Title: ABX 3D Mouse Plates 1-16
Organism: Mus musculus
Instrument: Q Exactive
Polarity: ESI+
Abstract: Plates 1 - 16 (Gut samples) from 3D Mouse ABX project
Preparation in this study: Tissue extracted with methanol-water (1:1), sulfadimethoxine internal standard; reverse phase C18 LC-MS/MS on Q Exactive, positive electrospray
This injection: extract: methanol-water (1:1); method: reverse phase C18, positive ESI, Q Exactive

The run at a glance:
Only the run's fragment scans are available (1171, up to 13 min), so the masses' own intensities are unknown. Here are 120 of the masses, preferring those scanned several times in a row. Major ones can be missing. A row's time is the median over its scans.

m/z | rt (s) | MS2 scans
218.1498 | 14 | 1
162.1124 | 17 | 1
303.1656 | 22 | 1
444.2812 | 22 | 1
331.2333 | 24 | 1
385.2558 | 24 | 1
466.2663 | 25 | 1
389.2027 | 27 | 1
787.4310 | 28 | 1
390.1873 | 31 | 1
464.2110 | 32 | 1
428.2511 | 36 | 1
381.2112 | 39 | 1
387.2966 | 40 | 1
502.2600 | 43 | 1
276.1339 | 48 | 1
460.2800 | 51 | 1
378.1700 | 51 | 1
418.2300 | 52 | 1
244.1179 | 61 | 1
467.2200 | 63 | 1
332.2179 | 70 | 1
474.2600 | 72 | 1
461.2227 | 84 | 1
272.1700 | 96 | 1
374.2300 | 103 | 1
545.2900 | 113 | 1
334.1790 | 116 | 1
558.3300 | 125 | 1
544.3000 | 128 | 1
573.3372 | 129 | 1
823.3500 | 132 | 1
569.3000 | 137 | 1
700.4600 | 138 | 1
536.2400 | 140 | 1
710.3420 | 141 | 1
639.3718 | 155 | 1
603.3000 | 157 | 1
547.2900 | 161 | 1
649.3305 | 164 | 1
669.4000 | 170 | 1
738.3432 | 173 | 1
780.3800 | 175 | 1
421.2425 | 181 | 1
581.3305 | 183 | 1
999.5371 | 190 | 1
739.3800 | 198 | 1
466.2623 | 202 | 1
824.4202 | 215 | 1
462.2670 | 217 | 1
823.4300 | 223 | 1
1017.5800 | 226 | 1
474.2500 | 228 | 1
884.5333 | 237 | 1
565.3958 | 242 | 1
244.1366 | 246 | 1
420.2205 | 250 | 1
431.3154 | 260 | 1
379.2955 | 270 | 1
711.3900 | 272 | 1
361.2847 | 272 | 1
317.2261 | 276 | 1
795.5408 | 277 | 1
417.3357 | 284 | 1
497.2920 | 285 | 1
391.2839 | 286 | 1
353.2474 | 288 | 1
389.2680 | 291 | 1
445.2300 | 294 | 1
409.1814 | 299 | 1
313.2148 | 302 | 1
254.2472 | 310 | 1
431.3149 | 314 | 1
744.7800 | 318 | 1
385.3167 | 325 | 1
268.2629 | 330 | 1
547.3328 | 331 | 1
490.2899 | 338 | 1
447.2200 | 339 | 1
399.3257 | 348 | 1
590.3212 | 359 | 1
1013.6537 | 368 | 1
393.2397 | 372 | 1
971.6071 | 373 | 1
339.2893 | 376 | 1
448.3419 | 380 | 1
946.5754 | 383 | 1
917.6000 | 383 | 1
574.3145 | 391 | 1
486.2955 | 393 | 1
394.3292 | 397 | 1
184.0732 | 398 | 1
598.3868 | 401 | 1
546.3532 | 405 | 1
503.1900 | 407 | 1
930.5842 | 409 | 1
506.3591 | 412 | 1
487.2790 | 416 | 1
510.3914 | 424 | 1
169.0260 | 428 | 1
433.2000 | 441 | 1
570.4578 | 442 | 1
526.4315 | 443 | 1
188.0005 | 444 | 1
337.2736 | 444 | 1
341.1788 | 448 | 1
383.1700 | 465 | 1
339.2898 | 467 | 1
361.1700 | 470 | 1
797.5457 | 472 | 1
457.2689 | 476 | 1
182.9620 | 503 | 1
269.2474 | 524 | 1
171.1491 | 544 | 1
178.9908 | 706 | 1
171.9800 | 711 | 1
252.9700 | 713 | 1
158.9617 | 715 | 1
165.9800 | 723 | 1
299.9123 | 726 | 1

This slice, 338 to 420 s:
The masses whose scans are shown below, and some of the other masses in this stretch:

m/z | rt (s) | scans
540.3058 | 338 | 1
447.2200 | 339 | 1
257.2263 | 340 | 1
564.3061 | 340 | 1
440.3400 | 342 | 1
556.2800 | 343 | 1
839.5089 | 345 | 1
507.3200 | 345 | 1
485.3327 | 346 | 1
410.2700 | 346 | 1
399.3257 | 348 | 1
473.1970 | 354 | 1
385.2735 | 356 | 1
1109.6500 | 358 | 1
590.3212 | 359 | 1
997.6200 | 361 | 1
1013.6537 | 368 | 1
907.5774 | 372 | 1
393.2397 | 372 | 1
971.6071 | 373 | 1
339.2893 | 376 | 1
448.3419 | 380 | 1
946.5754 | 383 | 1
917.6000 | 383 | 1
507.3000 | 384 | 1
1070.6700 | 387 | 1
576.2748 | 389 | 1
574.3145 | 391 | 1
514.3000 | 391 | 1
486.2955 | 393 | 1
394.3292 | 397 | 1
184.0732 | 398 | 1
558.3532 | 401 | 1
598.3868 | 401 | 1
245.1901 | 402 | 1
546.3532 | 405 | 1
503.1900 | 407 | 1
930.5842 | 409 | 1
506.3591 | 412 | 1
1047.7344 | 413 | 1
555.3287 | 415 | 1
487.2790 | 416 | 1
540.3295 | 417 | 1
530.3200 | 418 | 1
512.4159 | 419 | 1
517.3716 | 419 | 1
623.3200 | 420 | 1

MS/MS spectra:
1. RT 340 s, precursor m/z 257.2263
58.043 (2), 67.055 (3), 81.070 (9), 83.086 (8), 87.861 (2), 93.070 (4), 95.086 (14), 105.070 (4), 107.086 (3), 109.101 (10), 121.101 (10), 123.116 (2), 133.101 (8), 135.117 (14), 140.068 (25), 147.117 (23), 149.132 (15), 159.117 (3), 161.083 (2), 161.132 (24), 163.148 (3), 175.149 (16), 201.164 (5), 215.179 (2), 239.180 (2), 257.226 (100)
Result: The ion is C19H29+. (p = 1.00).
Peak formulas, by exact mass:
- 67.055 C5H7+
- 81.070 C6H9+
- 83.086 C6H11+
- 93.070 C7H9+
- 95.086 C7H11+
- 105.070 C8H9+
- 107.086 C8H11+
- 109.101 C8H13+
- 121.101 C9H13+
- 123.116 C9H15+
- 133.101 C10H13+
- 135.117 C10H15+
- 147.117 C11H15+
- 149.132 C11H17+
- 159.117 C12H15+ (loss of C7H14)
- 161.132 C12H17+ (loss of C7H12)
- 163.148 C12H19+ (loss of C7H10)
- 175.149 C13H19+ (loss of C6H10)
- 201.164 C15H21+ (loss of C4H8)
- 215.179 C16H23+ (loss of C3H6)
- 257.226 precursor
Structure candidates, most likely first:
- Androstane-3,17-diol, CC12CCC3C(CCC4CC(O)CCC43C)C1CCC2O as [M+H-2H2O]+, p=17%
- CC12CCCC1C1CC=C3CC(O)CCC3(C)C1CC2 as [M+H-H2O]+, p=9%
- CC12CCCC=C1CCC1C2CCC2(C)C(O)CCC12 as [M+H-H2O]+, p=9%
- none of these, p=65%

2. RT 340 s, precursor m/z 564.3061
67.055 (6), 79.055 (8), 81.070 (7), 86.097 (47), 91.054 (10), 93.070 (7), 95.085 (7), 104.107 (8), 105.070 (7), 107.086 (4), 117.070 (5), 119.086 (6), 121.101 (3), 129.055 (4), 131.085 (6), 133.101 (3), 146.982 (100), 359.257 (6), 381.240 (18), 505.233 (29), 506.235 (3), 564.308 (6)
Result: Likely the lipid LPC 20:5 (C28H48NO7P, [M+Na]+). (p = 0.81).
Peak formulas, by exact mass:
- 67.055 C5H7+
- 79.055 C6H7+
- 81.070 C6H9+
- 86.097 C5H12N+
- 91.054 C7H7+
- 93.070 C7H9+
- 95.085 C7H11+
- 104.107 C5H14NO+
- 105.070 C8H9+
- 117.070 C9H9+
- 119.086 C9H11+
- 129.055 C6H9O3+
- 131.085 C10H11+
- 146.982 C2H5NaO4P+
- 505.233 C25H39NaO7P+ (loss of C3H9N)
- 564.308 precursor

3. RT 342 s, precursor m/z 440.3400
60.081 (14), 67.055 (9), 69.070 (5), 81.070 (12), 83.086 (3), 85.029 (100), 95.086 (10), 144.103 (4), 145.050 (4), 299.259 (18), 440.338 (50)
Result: Candidate ion formulas, none certain: C24H47N3O2P+, score 0.08. Small ions: 95.086 C7H11+, 85.029 C4H5O2+, 81.070 C6H9+, 67.055 C5H7+, 60.081 C3H10N+.

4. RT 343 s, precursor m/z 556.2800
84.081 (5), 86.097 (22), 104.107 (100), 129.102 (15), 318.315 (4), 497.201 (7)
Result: Best ion formula, uncertain: C26H48KNO7P+. This ion alone may not settle the call. (p = 0.51).
Peak formulas, by exact mass:
- 84.081 C5H10N+
- 86.097 C5H12N+
- 104.107 C5H14NO+

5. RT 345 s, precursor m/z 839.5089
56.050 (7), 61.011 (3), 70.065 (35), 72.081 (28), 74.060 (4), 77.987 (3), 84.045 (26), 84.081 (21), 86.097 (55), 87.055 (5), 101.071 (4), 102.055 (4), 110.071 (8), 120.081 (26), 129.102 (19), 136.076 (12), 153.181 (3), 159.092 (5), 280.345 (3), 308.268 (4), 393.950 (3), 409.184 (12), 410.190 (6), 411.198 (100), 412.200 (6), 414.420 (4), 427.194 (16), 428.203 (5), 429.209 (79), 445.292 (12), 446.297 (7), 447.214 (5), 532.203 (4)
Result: Small ions: 136.076 C8H10NO+, 120.081 C8H10N+, 110.071 C5H8N3+, 86.097 C5H12N+, 84.081 C5H10N+, 84.045 C4H6NO+, 72.081 C4H10N+, 70.065 C4H8N+, 56.050 C3H6N+.

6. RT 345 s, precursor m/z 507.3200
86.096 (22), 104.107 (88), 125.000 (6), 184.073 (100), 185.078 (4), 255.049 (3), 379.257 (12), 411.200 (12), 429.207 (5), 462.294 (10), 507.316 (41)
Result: Small ions: 104.107 C5H14NO+, 86.096 C5H12N+.

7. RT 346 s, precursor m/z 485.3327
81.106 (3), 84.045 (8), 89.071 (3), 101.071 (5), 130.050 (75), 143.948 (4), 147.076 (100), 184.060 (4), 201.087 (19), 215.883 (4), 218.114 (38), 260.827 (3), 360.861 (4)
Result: Ion C24H45N4O6+, likely [M+H]+ of C24H44N4O6; structure open. (p = 0.95). Likely class: Carboxylic acids and derivatives.
Peak formulas, by exact mass:
- 84.045 C4H6NO+
- 101.071 C4H9N2O+
- 130.050 C5H8NO3+
- 147.076 C5H11N2O3+
- 184.060 C8H10NO4+
- 201.087 C8H13N2O4+
- 218.114 C8H16N3O4+
Structure candidates for C24H44N4O6 [M+H]+, most likely first:
- CCCCCCCCCCCCCC(=O)NCC(=O)NC(C)C(=O)NC(CCC(N)=O)C(=O)O, p=49%
- none of these, p=51%

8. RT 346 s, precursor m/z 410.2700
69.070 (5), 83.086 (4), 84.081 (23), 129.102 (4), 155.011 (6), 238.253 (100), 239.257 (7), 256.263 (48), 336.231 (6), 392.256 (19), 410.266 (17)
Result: Candidate ion formulas, none certain: C26H36NO3+, score 0.77. Under C26H36NO3+: assigned product ions: 336.231 C23H30NO+, 84.081 C5H10N+, 83.086 C6H11+, 69.070 C5H9+.

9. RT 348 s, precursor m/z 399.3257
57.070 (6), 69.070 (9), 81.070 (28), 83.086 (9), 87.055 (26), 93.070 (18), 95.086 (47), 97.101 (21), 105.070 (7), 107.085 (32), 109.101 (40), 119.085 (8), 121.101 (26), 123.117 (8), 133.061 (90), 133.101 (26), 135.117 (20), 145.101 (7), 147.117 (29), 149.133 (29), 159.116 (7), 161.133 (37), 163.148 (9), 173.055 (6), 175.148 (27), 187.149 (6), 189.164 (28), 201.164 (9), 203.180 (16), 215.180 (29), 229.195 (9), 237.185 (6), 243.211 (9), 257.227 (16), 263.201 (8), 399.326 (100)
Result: The ion is C27H43O2+. (p = 0.98). Likely class: Steroids and steroid derivatives.
Peak formulas, by exact mass:
- 57.070 C4H9+
- 69.070 C5H9+
- 81.070 C6H9+
- 83.086 C6H11+
- 93.070 C7H9+
- 95.086 C7H11+
- 97.101 C7H13+
- 105.070 C8H9+
- 107.085 C8H11+
- 109.101 C8H13+
- 119.085 C9H11+
- 121.101 C9H13+
- 123.117 C9H15+
- 133.101 C10H13+
- 135.117 C10H15+
- 145.101 C11H13+
- 147.117 C11H15+
- 149.133 C11H17+
- 159.116 C12H15+
- 161.133 C12H17+
- 163.148 C12H19+
- 175.148 C13H19+
- 187.149 C14H19+
- 189.164 C14H21+
- 201.164 C15H21+
- 203.180 C15H23+
- 215.180 C16H23+
- 229.195 C17H25+
- 237.185 C15H25O2+
- 243.211 C18H27+
- 257.227 C19H29+
- 263.201 C17H27O2+
- 399.326 precursor

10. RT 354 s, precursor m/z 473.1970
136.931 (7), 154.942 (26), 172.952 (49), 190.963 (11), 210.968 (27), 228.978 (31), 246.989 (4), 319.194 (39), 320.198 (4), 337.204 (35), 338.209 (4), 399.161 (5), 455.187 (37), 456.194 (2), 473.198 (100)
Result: Candidate ion formulas, none certain: C23H35Cl2N2O4+, score 0.13. Losses from the precursor: H2O to 455.187.

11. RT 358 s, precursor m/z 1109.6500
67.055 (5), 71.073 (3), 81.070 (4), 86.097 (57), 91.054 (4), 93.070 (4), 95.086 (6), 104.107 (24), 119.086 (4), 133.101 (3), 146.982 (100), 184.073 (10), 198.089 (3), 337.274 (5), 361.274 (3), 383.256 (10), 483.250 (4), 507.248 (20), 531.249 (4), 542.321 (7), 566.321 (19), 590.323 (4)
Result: Best ion formula, uncertain: C56H100N2NaO14P2+. (p = 0.85).
Peak formulas, by exact mass:
- 67.055 C5H7+
- 81.070 C6H9+
- 86.097 C5H12N+
- 91.054 C7H7+
- 93.070 C7H9+
- 95.086 C7H11+
- 104.107 C5H14NO+
- 146.982 C2H5NaO4P+

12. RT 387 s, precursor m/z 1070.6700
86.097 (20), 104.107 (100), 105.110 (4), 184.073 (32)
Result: Small ions: 104.107 C5H14NO+, 86.097 C5H12N+.

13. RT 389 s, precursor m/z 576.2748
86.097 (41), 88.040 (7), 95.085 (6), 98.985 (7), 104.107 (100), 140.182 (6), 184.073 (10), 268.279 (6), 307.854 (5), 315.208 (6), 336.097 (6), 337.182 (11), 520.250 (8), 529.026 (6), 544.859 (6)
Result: Small ions: 104.107 C5H14NO+, 95.085 C7H11+, 88.040 C3H6NO2+, 86.097 C5H12N+.

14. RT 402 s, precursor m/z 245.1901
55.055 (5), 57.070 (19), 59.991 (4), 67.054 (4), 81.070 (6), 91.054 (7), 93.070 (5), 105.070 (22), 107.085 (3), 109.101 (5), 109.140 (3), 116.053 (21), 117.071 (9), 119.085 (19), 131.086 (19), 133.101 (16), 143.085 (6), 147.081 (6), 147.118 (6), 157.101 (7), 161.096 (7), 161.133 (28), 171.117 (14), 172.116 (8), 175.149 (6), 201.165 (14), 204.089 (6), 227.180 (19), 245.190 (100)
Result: The ion is C17H25O+. (p = 1.00).
Peak formulas, by exact mass:
- 55.055 C4H7+
- 57.070 C4H9+
- 67.054 C5H7+
- 81.070 C6H9+
- 91.054 C7H7+
- 93.070 C7H9+
- 105.070 C8H9+
- 107.085 C8H11+
- 109.101 C8H13+
- 117.071 C9H9+
- 119.085 C9H11+
- 131.086 C10H11+
- 133.101 C10H13+
- 143.085 C11H11+
- 147.081 C10H11O+ (loss of C7H14)
- 147.118 C11H15+ (loss of C6H10O)
- 157.101 C12H13+ (loss of C5H12O)
- 161.096 C11H13O+ (loss of C6H12)
- 161.133 C12H17+ (loss of C5H8O)
- 171.117 C13H15+ (loss of C4H10O)
- 175.149 C13H19+ (loss of C4H6O)
- 201.165 C15H21+ (loss of C2H4O)
- 227.180 C17H23+ (loss of H2O)
- 245.190 precursor
Structure candidates for C17H26O2 [M+H-H2O]+, most likely first:
- 5-(4-hexylphenyl)pentanoic acid, CCCCCCc1ccc(CCCCC(=O)O)cc1, p=6%
- 6-(4-pentylphenyl)hexanoic acid, CCCCCc1ccc(CCCCCC(=O)O)cc1, p=5%
- none of these, p=89%

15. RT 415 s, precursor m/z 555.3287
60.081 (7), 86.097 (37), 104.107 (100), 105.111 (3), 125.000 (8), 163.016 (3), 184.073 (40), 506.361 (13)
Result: Small ions: 104.107 C5H14NO+, 86.097 C5H12N+, 60.081 C3H10N+.

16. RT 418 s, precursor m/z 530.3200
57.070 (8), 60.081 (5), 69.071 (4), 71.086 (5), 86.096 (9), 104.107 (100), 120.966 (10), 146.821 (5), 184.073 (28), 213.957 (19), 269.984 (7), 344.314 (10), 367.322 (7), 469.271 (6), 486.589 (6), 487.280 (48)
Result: Candidate ion formulas, none certain: C25H50NNaO7P+, score 0.36. Small ions: 104.107 C5H14NO+, 86.096 C5H12N+, 60.081 C3H10N+, 57.070 C4H9+.

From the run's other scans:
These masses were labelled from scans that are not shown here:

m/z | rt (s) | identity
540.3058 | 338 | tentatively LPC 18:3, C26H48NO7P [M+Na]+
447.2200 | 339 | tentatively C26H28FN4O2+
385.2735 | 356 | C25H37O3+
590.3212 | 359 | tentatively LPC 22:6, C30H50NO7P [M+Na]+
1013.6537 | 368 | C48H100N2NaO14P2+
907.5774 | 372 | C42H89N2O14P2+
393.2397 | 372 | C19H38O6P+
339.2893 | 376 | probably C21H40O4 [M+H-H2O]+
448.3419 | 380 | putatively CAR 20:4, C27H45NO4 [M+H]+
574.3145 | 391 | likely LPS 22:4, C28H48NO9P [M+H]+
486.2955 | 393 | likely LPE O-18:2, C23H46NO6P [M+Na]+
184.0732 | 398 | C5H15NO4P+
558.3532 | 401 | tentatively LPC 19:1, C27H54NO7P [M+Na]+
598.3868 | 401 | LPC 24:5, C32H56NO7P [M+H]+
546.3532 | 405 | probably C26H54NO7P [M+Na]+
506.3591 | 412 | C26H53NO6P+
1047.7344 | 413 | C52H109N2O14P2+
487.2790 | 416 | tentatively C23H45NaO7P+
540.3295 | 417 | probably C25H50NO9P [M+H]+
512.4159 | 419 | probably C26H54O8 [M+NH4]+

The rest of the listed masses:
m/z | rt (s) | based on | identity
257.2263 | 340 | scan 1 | C19H29+
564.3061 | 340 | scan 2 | likely LPC 20:5, C28H48NO7P [M+Na]+
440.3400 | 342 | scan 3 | not assigned
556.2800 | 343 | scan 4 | tentatively C26H48KNO7P+
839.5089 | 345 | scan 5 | not assigned
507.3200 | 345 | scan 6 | not assigned
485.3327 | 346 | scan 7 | probably C24H44N4O6 [M+H]+
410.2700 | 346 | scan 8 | not assigned
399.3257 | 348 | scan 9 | C27H43O2+
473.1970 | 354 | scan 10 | not assigned
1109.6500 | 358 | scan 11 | tentatively C56H100N2NaO14P2+
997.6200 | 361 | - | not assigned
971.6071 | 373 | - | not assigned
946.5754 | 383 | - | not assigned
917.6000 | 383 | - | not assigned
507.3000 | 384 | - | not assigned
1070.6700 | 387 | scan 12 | not assigned
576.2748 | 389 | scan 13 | not assigned
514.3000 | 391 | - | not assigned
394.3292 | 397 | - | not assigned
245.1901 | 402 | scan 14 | C17H25O+
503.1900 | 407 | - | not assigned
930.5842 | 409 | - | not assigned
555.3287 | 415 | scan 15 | not assigned
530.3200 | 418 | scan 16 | not assigned
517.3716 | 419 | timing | probably [M+Na]+ of the molecule that gives 512.4159 (C26H54O8)
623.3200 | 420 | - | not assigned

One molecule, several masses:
- At 419 s, 2 masses probably come from one molecule, C26H54O8: 512.4159 [M+NH4]+ and 517.3716 [M+Na]+.